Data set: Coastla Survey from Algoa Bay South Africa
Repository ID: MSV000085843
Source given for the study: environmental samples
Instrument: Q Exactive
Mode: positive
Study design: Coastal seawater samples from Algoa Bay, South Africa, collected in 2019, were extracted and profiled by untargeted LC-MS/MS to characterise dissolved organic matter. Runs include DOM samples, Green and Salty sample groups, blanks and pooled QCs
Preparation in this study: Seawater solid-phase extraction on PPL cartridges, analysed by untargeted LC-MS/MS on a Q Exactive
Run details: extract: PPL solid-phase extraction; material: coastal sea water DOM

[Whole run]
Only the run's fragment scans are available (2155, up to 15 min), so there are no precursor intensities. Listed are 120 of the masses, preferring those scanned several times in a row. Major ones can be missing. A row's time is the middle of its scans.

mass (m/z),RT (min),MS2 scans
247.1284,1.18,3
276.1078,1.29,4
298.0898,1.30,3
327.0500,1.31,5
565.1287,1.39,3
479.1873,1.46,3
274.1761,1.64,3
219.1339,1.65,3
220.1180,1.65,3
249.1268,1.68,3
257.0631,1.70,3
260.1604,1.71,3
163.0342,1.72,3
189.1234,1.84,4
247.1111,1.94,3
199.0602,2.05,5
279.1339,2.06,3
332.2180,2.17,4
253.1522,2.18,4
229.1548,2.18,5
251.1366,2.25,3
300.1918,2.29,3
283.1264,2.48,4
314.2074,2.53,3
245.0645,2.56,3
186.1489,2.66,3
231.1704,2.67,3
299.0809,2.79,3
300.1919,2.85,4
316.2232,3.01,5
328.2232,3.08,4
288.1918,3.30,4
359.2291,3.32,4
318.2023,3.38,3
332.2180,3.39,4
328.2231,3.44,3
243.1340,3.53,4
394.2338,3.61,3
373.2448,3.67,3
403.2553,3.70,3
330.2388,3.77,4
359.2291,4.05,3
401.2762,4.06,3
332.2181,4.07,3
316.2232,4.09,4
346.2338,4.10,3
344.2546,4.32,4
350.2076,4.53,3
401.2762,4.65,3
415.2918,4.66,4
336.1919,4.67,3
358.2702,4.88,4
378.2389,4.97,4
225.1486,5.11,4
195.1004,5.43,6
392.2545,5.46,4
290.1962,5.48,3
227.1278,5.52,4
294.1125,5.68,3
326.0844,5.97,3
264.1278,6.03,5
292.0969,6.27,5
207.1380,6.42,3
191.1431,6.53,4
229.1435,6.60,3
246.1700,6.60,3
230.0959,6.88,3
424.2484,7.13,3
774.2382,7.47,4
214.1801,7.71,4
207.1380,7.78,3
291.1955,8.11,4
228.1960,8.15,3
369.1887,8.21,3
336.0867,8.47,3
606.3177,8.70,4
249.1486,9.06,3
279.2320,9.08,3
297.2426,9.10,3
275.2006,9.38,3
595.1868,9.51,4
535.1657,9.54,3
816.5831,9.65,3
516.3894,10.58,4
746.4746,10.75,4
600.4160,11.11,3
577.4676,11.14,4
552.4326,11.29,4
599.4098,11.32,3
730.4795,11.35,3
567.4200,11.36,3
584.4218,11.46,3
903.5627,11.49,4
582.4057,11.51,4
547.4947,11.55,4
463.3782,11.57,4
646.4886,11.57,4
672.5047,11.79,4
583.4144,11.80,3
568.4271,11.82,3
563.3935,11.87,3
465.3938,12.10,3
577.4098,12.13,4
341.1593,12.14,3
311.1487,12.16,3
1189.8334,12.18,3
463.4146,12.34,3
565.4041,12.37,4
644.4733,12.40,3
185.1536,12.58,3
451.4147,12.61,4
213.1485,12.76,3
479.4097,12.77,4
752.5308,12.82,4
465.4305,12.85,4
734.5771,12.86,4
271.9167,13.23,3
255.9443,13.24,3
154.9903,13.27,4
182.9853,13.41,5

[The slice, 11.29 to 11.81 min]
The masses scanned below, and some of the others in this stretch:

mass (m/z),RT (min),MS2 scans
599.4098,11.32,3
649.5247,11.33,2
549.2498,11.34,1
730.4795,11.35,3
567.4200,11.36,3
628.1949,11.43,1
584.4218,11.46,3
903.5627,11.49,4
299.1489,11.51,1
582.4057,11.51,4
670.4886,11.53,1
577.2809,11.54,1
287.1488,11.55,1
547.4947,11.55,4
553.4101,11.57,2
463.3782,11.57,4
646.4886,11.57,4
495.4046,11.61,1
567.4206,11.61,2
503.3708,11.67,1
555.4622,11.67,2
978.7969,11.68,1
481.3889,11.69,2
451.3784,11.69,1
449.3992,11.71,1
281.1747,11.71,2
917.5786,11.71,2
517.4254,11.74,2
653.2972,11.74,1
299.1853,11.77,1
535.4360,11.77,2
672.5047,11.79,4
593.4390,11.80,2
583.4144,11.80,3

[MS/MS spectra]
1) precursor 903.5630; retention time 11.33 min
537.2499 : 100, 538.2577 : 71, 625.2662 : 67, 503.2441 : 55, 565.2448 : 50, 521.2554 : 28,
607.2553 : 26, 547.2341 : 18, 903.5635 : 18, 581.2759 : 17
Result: Tentatively C=Cc1c(C)c2cc3nc(c4c5nc(cc6[nH]c(cc1[nH]2)c(C)c6CC)C(C)=C5C(=O)OC4(O)C(=O)OC)C(CCC(=O)OCC=C(C)CCCC(C)CCCC(C)CCCC(C)C)C3C or a related isomer (C55H74N4O7, [M+H]+). (p = 0.52).
Annotated peaks: 537.2499 = C32H33N4O4+ | 538.2577 = C29H36N3O7+ | 547.2341 = C33H31N4O4+ | 565.2448 = C33H33N4O5+ | 581.2759 = C34H37N4O5+ | 607.2553 = C35H35N4O6+ | 625.2662 = C35H37N4O7+ | 903.5635 = C55H75N4O7+ precursor

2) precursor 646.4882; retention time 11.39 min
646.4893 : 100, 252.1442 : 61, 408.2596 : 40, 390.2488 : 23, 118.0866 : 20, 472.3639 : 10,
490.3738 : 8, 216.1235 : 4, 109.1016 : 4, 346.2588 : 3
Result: Tentative composition C35H68NO9+. (p = 0.65).
Annotated peaks: 109.1016 = C8H13+ | 216.1235 = C10H18NO4+ | 252.1442 = C10H22NO6+ | 346.2588 = C18H36NO5+ | 390.2488 = C19H36NO7+ | 408.2596 = C19H38NO8+ | 472.3639 = C26H50NO6+ (loss of C9H18O3) | 490.3738 = C26H52NO7+ (loss of C9H16O2) | 646.4893 = C35H68NO9+ precursor

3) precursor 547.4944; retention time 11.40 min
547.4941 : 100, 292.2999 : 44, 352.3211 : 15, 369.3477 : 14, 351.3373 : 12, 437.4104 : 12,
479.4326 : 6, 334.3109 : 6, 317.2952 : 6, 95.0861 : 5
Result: C33H63N4O2+; most likely C33H62N4O2 as [M+H]+. No structure assigned. (p = 0.70).
Annotated peaks: 95.0861 = C7H11+ | 292.2999 = C20H38N+ | 317.2952 = C21H37N2+ | 334.3109 = C22H40NO+ | 351.3373 = C22H43N2O+ (loss of C11H20N2O) | 352.3211 = C22H42NO2+ (loss of C11H21N3) | 369.3477 = C22H45N2O2+ (loss of C11H18N2) | 437.4104 = C27H53N2O2+ (loss of C6H10N2) | 479.4326 = C28H55N4O2+ (loss of C5H8) | 547.4941 = C33H63N4O2+ precursor

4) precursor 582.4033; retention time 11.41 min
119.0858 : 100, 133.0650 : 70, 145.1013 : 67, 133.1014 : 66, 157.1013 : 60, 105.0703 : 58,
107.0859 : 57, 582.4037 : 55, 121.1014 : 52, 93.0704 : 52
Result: C40H53O3+; most likely C40H52O3 as [M+H]+. No structure assigned. (p = 0.81) Class: Prenol lipids. What was isolated is the M+1 isotope of that ion.

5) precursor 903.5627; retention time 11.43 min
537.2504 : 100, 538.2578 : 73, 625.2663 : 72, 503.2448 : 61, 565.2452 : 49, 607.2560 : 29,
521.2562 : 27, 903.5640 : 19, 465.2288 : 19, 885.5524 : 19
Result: Tentatively C=Cc1c(C)c2cc3nc(c4c5nc(cc6[nH]c(cc1[nH]2)c(C)c6CC)C(C)=C5C(=O)OC4(O)C(=O)OC)C(CCC(=O)OCC=C(C)CCCC(C)CCCC(C)CCCC(C)C)C3C or a related isomer (C55H74N4O7, [M+H]+). (p = 0.53). Class: Tetrapyrroles and derivatives.
Annotated peaks: 537.2504 = C32H33N4O4+ | 538.2578 = C29H36N3O7+ | 565.2452 = C33H33N4O5+ | 607.2560 = C35H35N4O6+ | 625.2663 = C35H37N4O7+ | 885.5524 = C55H73N4O6+ (loss of H2O) | 903.5640 = C55H75N4O7+ precursor

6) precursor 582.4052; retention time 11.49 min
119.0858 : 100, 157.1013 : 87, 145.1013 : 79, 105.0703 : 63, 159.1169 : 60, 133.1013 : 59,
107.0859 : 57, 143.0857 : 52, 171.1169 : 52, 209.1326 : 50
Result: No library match. Tentative formulas, best first: C29H62NO6P2+ 0.22. By mass alone: 171.1169 C13H15+, 159.1169 C12H15+, 157.1013 C12H13+, 145.1013 C11H13+, 143.0857 C11H11+, 133.1013 C10H13+, 119.0858 C9H11+, 107.0859 C8H11+, 105.0703 C8H9+.

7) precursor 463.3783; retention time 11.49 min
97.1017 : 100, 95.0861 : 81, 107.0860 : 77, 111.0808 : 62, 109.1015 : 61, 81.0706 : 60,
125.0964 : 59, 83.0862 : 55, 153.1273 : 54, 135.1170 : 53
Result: C29H51O4+; most likely C29H50O4 as [M+H]+. No structure assigned. (p = 0.74).
Annotated peaks: 81.0706 = C6H9+ | 83.0862 = C6H11+ | 95.0861 = C7H11+ | 97.1017 = C7H13+ | 107.0860 = C8H11+ | 109.1015 = C8H13+ | 111.0808 = C7H11O+ | 125.0964 = C8H13O+ | 135.1170 = C10H15+ | 153.1273 = C10H17O+

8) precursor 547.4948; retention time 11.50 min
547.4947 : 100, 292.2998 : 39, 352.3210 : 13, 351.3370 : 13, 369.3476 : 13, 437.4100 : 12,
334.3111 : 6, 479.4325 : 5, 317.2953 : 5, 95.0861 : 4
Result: C33H63N4O2+; most likely C33H62N4O2 as [M+H]+. No structure assigned. (p = 0.70).
Annotated peaks: 95.0861 = C7H11+ | 292.2998 = C20H38N+ | 317.2953 = C21H37N2+ | 334.3111 = C22H40NO+ | 351.3370 = C22H43N2O+ (loss of C11H20N2O) | 352.3210 = C22H42NO2+ (loss of C11H21N3) | 369.3476 = C22H45N2O2+ (loss of C11H18N2) | 437.4100 = C27H53N2O2+ (loss of C6H10N2) | 479.4325 = C28H55N4O2+ (loss of C5H8) | 547.4947 = C33H63N4O2+ precursor

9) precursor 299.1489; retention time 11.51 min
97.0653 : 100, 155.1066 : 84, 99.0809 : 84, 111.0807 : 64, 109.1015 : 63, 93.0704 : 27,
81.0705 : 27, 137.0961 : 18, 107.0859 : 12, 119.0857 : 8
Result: Tentative composition C15H23O6+. (p = 0.83).
Annotated peaks: 81.0705 = C6H9+ | 93.0704 = C7H9+ | 97.0653 = C6H9O+ | 99.0809 = C6H11O+ | 107.0859 = C8H11+ (loss of C7H12O6) | 109.1015 = C8H13+ (loss of C7H10O6) | 111.0807 = C7H11O+ (loss of C8H12O5) | 119.0857 = C9H11+ (loss of C6H12O6) | 137.0961 = C9H13O+ (loss of C6H10O5) | 155.1066 = C9H15O2+ (loss of C6H8O4)

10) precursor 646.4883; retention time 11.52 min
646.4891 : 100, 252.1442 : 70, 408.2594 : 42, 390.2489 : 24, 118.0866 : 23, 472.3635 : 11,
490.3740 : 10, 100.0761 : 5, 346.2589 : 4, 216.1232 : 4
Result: Tentative composition C35H68NO9+. (p = 0.65).
Annotated peaks: 216.1232 = C10H18NO4+ | 252.1442 = C10H22NO6+ | 346.2589 = C18H36NO5+ | 390.2489 = C19H36NO7+ | 408.2594 = C19H38NO8+ | 472.3635 = C26H50NO6+ (loss of C9H18O3) | 490.3740 = C26H52NO7+ (loss of C9H16O2) | 646.4891 = C35H68NO9+ precursor

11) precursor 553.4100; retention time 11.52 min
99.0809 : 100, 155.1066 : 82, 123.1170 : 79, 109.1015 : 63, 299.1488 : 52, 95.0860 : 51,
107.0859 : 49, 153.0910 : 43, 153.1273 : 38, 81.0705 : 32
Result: Tentative composition C32H57O7+. (p = 0.63).
Annotated peaks: 81.0705 = C6H9+ | 95.0860 = C7H11+ | 99.0809 = C6H11O+ | 107.0859 = C8H11+ | 109.1015 = C8H13+ | 123.1170 = C9H15+ | 153.0910 = C9H13O2+ | 153.1273 = C10H17O+ | 155.1066 = C9H15O2+ | 299.1488 = C15H23O6+

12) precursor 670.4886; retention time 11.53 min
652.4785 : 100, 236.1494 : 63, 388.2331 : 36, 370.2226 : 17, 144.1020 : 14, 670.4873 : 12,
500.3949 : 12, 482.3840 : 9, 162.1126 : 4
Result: Tentative composition C37H68NO9+. (p = 0.66).
Annotated peaks: 144.1020 = C7H14NO2+ | 162.1126 = C7H16NO3+ | 236.1494 = C10H22NO5+ | 370.2226 = C19H32NO6+ | 388.2331 = C19H34NO7+ | 482.3840 = C28H52NO5+ (loss of C9H16O4) | 500.3949 = C28H54NO6+ (loss of C9H14O3) | 652.4785 = C37H66NO8+ (loss of H2O) | 670.4873 = C37H68NO9+ precursor

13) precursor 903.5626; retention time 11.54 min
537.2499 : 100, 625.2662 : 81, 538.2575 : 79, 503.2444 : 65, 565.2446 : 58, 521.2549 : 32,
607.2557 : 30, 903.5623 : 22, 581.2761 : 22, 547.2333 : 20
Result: Tentatively C=Cc1c(C)c2cc3nc(c4c5nc(cc6[nH]c(cc1[nH]2)c(C)c6CC)C(C)=C5C(=O)OC4(O)C(=O)OC)C(CCC(=O)OCC=C(C)CCCC(C)CCCC(C)CCCC(C)C)C3C or a related isomer (C55H74N4O7, [M+H]+). (p = 0.53). Class: Tetrapyrroles and derivatives.
Annotated peaks: 537.2499 = C32H33N4O4+ | 538.2575 = C29H36N3O7+ | 547.2333 = C30H33N3O7+• | 565.2446 = C33H33N4O5+ | 581.2761 = C34H37N4O5+ | 607.2557 = C35H35N4O6+ | 625.2662 = C35H37N4O7+ | 903.5623 = C55H75N4O7+ precursor

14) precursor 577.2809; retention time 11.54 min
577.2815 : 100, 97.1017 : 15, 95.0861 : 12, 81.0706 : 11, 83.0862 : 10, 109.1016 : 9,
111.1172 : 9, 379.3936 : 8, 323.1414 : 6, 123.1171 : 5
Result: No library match. No formula scored well. By mass alone: 123.1171 C9H15+, 111.1172 C8H15+, 109.1016 C8H13+, 97.1017 C7H13+, 95.0861 C7H11+, 83.0862 C6H11+, 81.0706 C6H9+.

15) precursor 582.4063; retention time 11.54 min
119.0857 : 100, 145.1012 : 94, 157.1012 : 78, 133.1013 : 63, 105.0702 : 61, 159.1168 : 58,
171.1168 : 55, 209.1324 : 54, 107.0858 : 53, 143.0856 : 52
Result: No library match. No formula scored well. By mass alone: 171.1168 C13H15+, 159.1168 C12H15+, 157.1012 C12H13+, 145.1012 C11H13+, 143.0856 C11H11+, 133.1013 C10H13+, 119.0857 C9H11+, 107.0858 C8H11+, 105.0702 C8H9+.

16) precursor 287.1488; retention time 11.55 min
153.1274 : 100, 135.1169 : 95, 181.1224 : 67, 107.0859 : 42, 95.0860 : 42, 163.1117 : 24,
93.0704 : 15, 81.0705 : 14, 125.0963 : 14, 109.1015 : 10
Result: Ion formula C14H23O6+; adduct and structure open. (p = 0.98).
Annotated peaks: 81.0705 = C6H9+ | 93.0704 = C7H9+ (loss of C7H14O6) | 95.0860 = C7H11+ (loss of C7H12O6) | 107.0859 = C8H11+ (loss of C6H12O6) | 109.1015 = C8H13+ (loss of C6H10O6) | 125.0963 = C8H13O+ (loss of C6H10O5) | 135.1169 = C10H15+ (loss of C4H8O6) | 153.1274 = C10H17O+ (loss of C4H6O5) | 163.1117 = C11H15O+ (loss of C3H8O5) | 181.1224 = C11H17O2+ (loss of C3H6O4)

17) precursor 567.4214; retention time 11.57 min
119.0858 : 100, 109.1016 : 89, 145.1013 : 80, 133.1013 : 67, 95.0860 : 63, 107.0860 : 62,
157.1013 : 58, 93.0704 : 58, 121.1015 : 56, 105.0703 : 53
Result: C40H55O2+; most likely C40H54O2 as [M+H]+. No structure assigned. (p = 0.85).
Possible structures for C40H54O2 [M+H]+ (probability): 0.11 Diatoxanthin, CC(C#CC1=C(C)CC(O)CC1(C)C)=CC=CC(C)=CC=CC=C(C)C=CC=C(C)C=CC1=C(C)CC(O)CC1(C)C | 0.89 not listed
Annotated peaks: 93.0704 = C7H9+ | 95.0860 = C7H11+ | 105.0703 = C8H9+ | 107.0860 = C8H11+ | 109.1016 = C8H13+ | 119.0858 = C9H11+ | 121.1015 = C9H13+ | 133.1013 = C10H13+ | 145.1013 = C11H13+ | 157.1013 = C12H13+

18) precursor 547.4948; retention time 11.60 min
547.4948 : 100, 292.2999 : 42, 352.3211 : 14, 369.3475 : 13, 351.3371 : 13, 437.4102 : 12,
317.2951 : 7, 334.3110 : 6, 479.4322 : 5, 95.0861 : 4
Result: C33H63N4O2+; most likely C33H62N4O2 as [M+H]+. No structure assigned. (p = 0.70).
Annotated peaks: 95.0861 = C7H11+ | 292.2999 = C20H38N+ | 317.2951 = C21H37N2+ | 334.3110 = C22H40NO+ | 351.3371 = C22H43N2O+ (loss of C11H20N2O) | 352.3211 = C22H42NO2+ (loss of C11H21N3) | 369.3475 = C22H45N2O2+ (loss of C11H18N2) | 437.4102 = C27H53N2O2+ (loss of C6H10N2) | 479.4322 = C28H55N4O2+ (loss of C5H8) | 547.4948 = C33H63N4O2+ precursor

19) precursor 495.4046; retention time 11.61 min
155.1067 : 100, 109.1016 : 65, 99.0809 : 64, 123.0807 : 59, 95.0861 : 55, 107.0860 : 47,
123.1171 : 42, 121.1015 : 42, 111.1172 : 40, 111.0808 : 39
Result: Ion formula C30H55O5+; adduct and structure open. (p = 0.96).
Annotated peaks: 95.0861 = C7H11+ | 99.0809 = C6H11O+ | 107.0860 = C8H11+ | 109.1016 = C8H13+ | 111.0808 = C7H11O+ | 111.1172 = C8H15+ | 121.1015 = C9H13+ | 123.0807 = C8H11O+ | 123.1171 = C9H15+ | 155.1067 = C9H15O2+

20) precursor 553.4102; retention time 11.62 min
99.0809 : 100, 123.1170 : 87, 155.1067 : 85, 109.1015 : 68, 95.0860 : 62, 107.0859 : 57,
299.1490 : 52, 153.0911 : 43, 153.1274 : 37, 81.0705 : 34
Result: Tentative composition C32H57O7+. (p = 0.63).
Annotated peaks: 81.0705 = C6H9+ | 95.0860 = C7H11+ | 99.0809 = C6H11O+ | 107.0859 = C8H11+ | 109.1015 = C8H13+ | 123.1170 = C9H15+ | 153.0911 = C9H13O2+ | 153.1274 = C10H17O+ | 155.1067 = C9H15O2+ | 299.1490 = C15H23O6+

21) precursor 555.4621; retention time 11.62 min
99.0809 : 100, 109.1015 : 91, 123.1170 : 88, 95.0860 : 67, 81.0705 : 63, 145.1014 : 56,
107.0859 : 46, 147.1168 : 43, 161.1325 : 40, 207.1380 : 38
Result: Best formula C33H62O6 as [M+H]+; not identified further.
Annotated peaks: 81.0705 = C6H9+ | 95.0860 = C7H11+ | 99.0809 = C6H11O+ | 107.0859 = C8H11+ | 109.1015 = C8H13+ | 123.1170 = C9H15+ | 145.1014 = C11H13+ | 147.1168 = C11H15+ | 161.1325 = C12H17+ | 207.1380 = C13H19O2+

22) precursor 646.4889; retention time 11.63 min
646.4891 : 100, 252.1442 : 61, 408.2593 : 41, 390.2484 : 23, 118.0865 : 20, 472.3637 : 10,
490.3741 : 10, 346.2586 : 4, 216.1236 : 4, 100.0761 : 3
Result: Tentative composition C35H68NO9+. (p = 0.65).
Annotated peaks: 216.1236 = C10H18NO4+ | 252.1442 = C10H22NO6+ | 346.2586 = C18H36NO5+ | 390.2484 = C19H36NO7+ | 408.2593 = C19H38NO8+ | 472.3637 = C26H50NO6+ (loss of C9H18O3) | 490.3741 = C26H52NO7+ (loss of C9H16O2) | 646.4891 = C35H68NO9+ precursor

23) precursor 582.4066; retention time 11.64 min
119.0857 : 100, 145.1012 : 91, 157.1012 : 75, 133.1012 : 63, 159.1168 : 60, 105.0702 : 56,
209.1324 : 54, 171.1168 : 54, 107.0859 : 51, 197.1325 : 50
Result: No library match. No formula scored well. By mass alone: 171.1168 C13H15+, 159.1168 C12H15+, 157.1012 C12H13+, 145.1012 C11H13+, 133.1012 C10H13+, 119.0857 C9H11+, 107.0859 C8H11+, 105.0702 C8H9+.

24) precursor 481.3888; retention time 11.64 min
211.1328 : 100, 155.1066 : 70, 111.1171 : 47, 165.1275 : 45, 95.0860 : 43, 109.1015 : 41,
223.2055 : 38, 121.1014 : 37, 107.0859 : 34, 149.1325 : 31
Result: Tentative composition C29H53O5+. (p = 0.78).
Annotated peaks: 95.0860 = C7H11+ | 107.0859 = C8H11+ | 109.1015 = C8H13+ | 111.1171 = C8H15+ | 121.1014 = C9H13+ | 149.1325 = C11H17+ | 155.1066 = C9H15O2+ | 165.1275 = C11H17O+ | 211.1328 = C12H19O3+ | 223.2055 = C15H27O+

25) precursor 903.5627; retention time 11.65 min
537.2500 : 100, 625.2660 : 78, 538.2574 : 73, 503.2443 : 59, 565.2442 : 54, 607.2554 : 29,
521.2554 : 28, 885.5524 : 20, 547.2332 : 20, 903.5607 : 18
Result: Tentatively C=Cc1c(C)c2cc3nc(c4c5nc(cc6[nH]c(cc1[nH]2)c(C)c6CC)C(C)=C5C(=O)OC4(O)C(=O)OC)C(CCC(=O)OCC=C(C)CCCC(C)CCCC(C)CCCC(C)C)C3C or a related isomer (C55H74N4O7, [M+H]+). (p = 0.53). Class: Tetrapyrroles and derivatives.
Annotated peaks: 537.2500 = C32H33N4O4+ | 538.2574 = C29H36N3O7+ | 547.2332 = C30H33N3O7+• | 565.2442 = C33H33N4O5+ | 607.2554 = C35H35N4O6+ | 625.2660 = C35H37N4O7+ | 885.5524 = C55H73N4O6+ (loss of H2O) | 903.5607 = C55H75N4O7+ precursor

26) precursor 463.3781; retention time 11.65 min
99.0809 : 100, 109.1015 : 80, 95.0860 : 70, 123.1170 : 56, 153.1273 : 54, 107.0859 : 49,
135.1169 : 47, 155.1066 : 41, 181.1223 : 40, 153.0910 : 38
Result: Tentative composition C29H51O4+. (p = 0.90).
Annotated peaks: 95.0860 = C7H11+ | 99.0809 = C6H11O+ | 107.0859 = C8H11+ | 109.1015 = C8H13+ | 123.1170 = C9H15+ | 135.1169 = C10H15+ | 153.0910 = C9H13O2+ | 153.1273 = C10H17O+ | 155.1066 = C9H15O2+ | 181.1223 = C11H17O2+

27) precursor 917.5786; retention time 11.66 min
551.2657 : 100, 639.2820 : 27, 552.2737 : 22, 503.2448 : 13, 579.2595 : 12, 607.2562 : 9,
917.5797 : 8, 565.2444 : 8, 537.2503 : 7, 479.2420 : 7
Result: Tentative composition C56H77N4O7+. (p = 0.54).
Possible structures for C56H76N4O7 [M+H]+ (probability): 0.27 C=Cc1c(C)c2cc3nc(c4c5nc(cc6[nH]c(cc1[nH]2)c(C)c6CC)C(C)=C5C(=O)OC4(OC)C(=O)OC)C(CCC(=O)OCC=C(C)CCCC(C)CCCC(C)CCCC(C)C)C3C | 0.04 C=Cc1c2[nH]c(c1C)C=C1N=C(C(=C(O)C(=O)OC)C3=NC(=CC4=NC(=C2)C(C)=C4CC)C(C)=C3C(=O)OC)C(CCC(=O)OCC=C(C)CCCC(C)CCCC(C)CCCC(C)C)C1C | 0.69 not listed
Annotated peaks: 537.2503 = C32H33N4O4+ | 551.2657 = C33H35N4O4+ | 552.2737 = C33H36N4O4+• | 565.2444 = C33H33N4O5+ | 607.2562 = C35H35N4O6+ | 639.2820 = C36H39N4O7+ | 917.5797 = C56H77N4O7+ precursor

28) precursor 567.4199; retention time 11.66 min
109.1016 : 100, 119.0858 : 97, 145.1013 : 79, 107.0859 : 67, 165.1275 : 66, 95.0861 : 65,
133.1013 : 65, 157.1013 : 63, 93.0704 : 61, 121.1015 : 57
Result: Ion formula C40H55O2+; adduct and structure open. (p = 1.00). Class: Prenol lipids.
Annotated peaks: 93.0704 = C7H9+ | 95.0861 = C7H11+ | 107.0859 = C8H11+ | 109.1016 = C8H13+ | 119.0858 = C9H11+ | 121.1015 = C9H13+ | 133.1013 = C10H13+ | 145.1013 = C11H13+ | 157.1013 = C12H13+ | 165.1275 = C11H17O+

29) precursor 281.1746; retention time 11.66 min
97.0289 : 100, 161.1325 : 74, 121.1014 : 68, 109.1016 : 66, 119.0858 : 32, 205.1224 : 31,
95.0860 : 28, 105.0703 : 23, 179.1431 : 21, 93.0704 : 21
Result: Ion formula C16H25O4+; adduct and structure open. (p = 0.99).
Annotated peaks: 93.0704 = C7H9+ (loss of C9H16O4) | 95.0860 = C7H11+ (loss of C9H14O4) | 97.0289 = C5H5O2+ (loss of C11H20O2) | 105.0703 = C8H9+ (loss of C8H16O4) | 109.1016 = C8H13+ (loss of C8H12O4) | 119.0858 = C9H11+ (loss of C7H14O4) | 121.1014 = C9H13+ (loss of C7H12O4) | 161.1325 = C12H17+ (loss of C4H8O4) | 179.1431 = C12H19O+ (loss of C4H6O3) | 205.1224 = C13H17O2+ (loss of C3H8O2)

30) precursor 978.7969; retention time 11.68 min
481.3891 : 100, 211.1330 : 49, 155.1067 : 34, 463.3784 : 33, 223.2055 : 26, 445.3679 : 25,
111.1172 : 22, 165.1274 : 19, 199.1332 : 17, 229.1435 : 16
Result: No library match. No formula scored well. By mass alone: 165.1274 C11H17O+, 155.1067 C9H15O2+, 111.1172 C8H15+.

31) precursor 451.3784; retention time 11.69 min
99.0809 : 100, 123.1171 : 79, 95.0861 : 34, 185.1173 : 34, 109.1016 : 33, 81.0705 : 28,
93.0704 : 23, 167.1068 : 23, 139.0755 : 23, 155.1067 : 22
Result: Tentative composition C28H51O4+. (p = 0.88).
Annotated peaks: 81.0705 = C6H9+ | 93.0704 = C7H9+ | 95.0861 = C7H11+ | 99.0809 = C6H11O+ | 109.1016 = C8H13+ | 123.1171 = C9H15+ | 139.0755 = C8H11O2+ | 155.1067 = C9H15O2+ | 167.1068 = C10H15O2+ | 185.1173 = C10H17O3+

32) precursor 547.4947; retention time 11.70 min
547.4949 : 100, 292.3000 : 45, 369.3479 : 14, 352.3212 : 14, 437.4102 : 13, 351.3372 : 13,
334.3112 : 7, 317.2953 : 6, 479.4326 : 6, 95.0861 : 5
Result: C33H63N4O2+; most likely C33H62N4O2 as [M+H]+. No structure assigned. (p = 0.70).
Annotated peaks: 95.0861 = C7H11+ | 292.3000 = C20H38N+ | 317.2953 = C21H37N2+ | 334.3112 = C22H40NO+ | 351.3372 = C22H43N2O+ (loss of C11H20N2O) | 352.3212 = C22H42NO2+ (loss of C11H21N3) | 369.3479 = C22H45N2O2+ (loss of C11H18N2) | 437.4102 = C27H53N2O2+ (loss of C6H10N2) | 479.4326 = C28H55N4O2+ (loss of C5H8) | 547.4949 = C33H63N4O2+ precursor

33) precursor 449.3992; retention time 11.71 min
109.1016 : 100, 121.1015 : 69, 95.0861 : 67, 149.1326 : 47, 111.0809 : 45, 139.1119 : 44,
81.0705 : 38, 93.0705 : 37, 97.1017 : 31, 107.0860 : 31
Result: Ion formula C29H53O3+; adduct and structure open. (p = 0.97).
Annotated peaks: 81.0705 = C6H9+ | 93.0705 = C7H9+ | 95.0861 = C7H11+ | 97.1017 = C7H13+ | 107.0860 = C8H11+ | 109.1016 = C8H13+ | 111.0809 = C7H11O+ | 121.1015 = C9H13+ | 139.1119 = C9H15O+ | 149.1326 = C11H17+

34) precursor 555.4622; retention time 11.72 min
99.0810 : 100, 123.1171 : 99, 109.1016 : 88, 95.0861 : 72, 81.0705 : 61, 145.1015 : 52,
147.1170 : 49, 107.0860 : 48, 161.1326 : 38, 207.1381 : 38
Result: C33H63O6+ fits the precursor's mass; [M+H]+ of C33H62O6. Structure not assigned.
Annotated peaks: 81.0705 = C6H9+ | 95.0861 = C7H11+ | 99.0810 = C6H11O+ | 107.0860 = C8H11+ | 109.1016 = C8H13+ | 123.1171 = C9H15+ | 145.1015 = C11H13+ | 147.1170 = C11H15+ | 161.1326 = C12H17+ | 207.1381 = C13H19O2+

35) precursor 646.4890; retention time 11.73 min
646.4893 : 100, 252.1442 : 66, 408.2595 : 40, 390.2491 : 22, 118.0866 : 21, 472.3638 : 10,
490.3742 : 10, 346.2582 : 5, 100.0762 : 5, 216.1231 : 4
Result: Tentative composition C35H68NO9+. (p = 0.65).
Annotated peaks: 216.1231 = C10H18NO4+ | 252.1442 = C10H22NO6+ | 390.2491 = C19H36NO7+ | 408.2595 = C19H38NO8+ | 472.3638 = C26H50NO6+ (loss of C9H18O3) | 490.3742 = C26H52NO7+ (loss of C9H16O2) | 646.4893 = C35H68NO9+ precursor

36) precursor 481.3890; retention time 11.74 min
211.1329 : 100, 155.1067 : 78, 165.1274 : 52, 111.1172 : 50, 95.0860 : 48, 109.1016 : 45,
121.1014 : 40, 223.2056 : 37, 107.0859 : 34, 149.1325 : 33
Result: Tentative composition C29H53O5+. (p = 0.78).
Annotated peaks: 95.0860 = C7H11+ | 107.0859 = C8H11+ | 109.1016 = C8H13+ | 111.1172 = C8H15+ | 121.1014 = C9H13+ | 149.1325 = C11H17+ | 155.1067 = C9H15O2+ | 165.1274 = C11H17O+ | 211.1329 = C12H19O3+ | 223.2056 = C15H27O+

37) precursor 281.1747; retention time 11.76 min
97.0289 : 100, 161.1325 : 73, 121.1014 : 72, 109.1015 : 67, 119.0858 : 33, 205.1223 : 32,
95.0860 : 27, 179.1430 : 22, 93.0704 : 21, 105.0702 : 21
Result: Ion formula C16H25O4+; adduct and structure open. (p = 0.99).
Annotated peaks: 93.0704 = C7H9+ (loss of C9H16O4) | 95.0860 = C7H11+ (loss of C9H14O4) | 97.0289 = C5H5O2+ (loss of C11H20O2) | 105.0702 = C8H9+ (loss of C8H16O4) | 109.1015 = C8H13+ (loss of C8H12O4) | 119.0858 = C9H11+ (loss of C7H14O4) | 121.1014 = C9H13+ (loss of C7H12O4) | 161.1325 = C12H17+ (loss of C4H8O4) | 179.1430 = C12H19O+ (loss of C4H6O3) | 205.1223 = C13H17O2+ (loss of C3H8O2)

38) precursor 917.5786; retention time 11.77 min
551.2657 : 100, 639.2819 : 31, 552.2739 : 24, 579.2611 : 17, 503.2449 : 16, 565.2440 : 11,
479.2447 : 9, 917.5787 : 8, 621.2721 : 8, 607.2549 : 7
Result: Tentative composition C56H77N4O7+. (p = 0.54).
Possible structures for C56H76N4O7 [M+H]+ (probability): 0.27 C=Cc1c(C)c2cc3nc(c4c5nc(cc6[nH]c(cc1[nH]2)c(C)c6CC)C(C)=C5C(=O)OC4(OC)C(=O)OC)C(CCC(=O)OCC=C(C)CCCC(C)CCCC(C)CCCC(C)C)C3C | 0.04 C=Cc1c2[nH]c(c1C)C=C1N=C(C(=C(O)C(=O)OC)C3=NC(=CC4=NC(=C2)C(C)=C4CC)C(C)=C3C(=O)OC)C(CCC(=O)OCC=C(C)CCCC(C)CCCC(C)CCCC(C)C)C1C | 0.69 not listed
Annotated peaks: 551.2657 = C33H35N4O4+ | 552.2739 = C33H36N4O4+• | 579.2611 = C34H35N4O5+ | 607.2549 = C35H35N4O6+ | 621.2721 = C36H37N4O6+ | 639.2819 = C36H39N4O7+ | 917.5787 = C56H77N4O7+ precursor

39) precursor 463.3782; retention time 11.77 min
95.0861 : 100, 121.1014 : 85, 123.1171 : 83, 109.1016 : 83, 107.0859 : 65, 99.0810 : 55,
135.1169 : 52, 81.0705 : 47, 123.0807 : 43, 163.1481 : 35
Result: Tentative composition C29H51O4+. (p = 0.56).
Annotated peaks: 81.0705 = C6H9+ | 95.0861 = C7H11+ | 99.0810 = C6H11O+ | 107.0859 = C8H11+ | 109.1016 = C8H13+ | 121.1014 = C9H13+ | 123.0807 = C8H11O+ | 123.1171 = C9H15+ | 135.1169 = C10H15+ | 163.1481 = C12H19+

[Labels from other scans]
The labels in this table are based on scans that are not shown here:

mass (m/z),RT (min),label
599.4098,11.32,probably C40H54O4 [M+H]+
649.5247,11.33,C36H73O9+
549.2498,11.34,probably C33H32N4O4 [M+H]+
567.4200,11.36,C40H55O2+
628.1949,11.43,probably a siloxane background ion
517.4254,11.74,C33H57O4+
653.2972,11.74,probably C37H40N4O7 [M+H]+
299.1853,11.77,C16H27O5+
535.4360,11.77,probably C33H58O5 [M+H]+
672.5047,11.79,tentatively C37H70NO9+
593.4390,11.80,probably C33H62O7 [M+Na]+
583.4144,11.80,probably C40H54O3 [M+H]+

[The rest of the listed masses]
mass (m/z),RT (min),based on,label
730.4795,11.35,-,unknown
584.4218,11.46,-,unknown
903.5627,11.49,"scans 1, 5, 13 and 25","tentatively C=Cc1c(C)c2cc3nc(c4c5nc(cc6[nH]c(cc1[nH]2)c(C)c6CC)C(C)=C5C(=O)OC4(O)C(=O)OC)C(CCC(=O)OCC=C(C)CCCC(C)CCCC(C)CCCC(C)C)C3C or an isomer, C55H74N4O7 [M+H]+"
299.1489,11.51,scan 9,tentatively C15H23O6+
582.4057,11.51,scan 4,perhaps an isotope peak of C40H53O3+
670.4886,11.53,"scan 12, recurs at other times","tentatively C37H68NO9+ (perhaps background, or a peak's tail)"
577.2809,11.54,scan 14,unknown
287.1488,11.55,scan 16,C14H23O6+
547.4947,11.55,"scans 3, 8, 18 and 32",probably C33H62N4O2 [M+H]+
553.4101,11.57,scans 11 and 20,tentatively C32H57O7+
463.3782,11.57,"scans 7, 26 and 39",probably C29H50O4 [M+H]+
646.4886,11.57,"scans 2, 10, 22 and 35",tentatively C35H68NO9+
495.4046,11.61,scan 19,C30H55O5+
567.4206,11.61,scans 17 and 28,probably C40H54O2 [M+H]+
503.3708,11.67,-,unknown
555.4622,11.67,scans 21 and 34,probably C33H62O6 [M+H]+
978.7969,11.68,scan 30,unknown
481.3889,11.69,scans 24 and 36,tentatively C29H53O5+
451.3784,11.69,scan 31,tentatively C28H51O4+
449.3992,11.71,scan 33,C29H53O3+
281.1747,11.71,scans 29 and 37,C16H25O4+
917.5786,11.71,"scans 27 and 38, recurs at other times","tentatively C56H77N4O7+ (perhaps background, or a peak's tail)"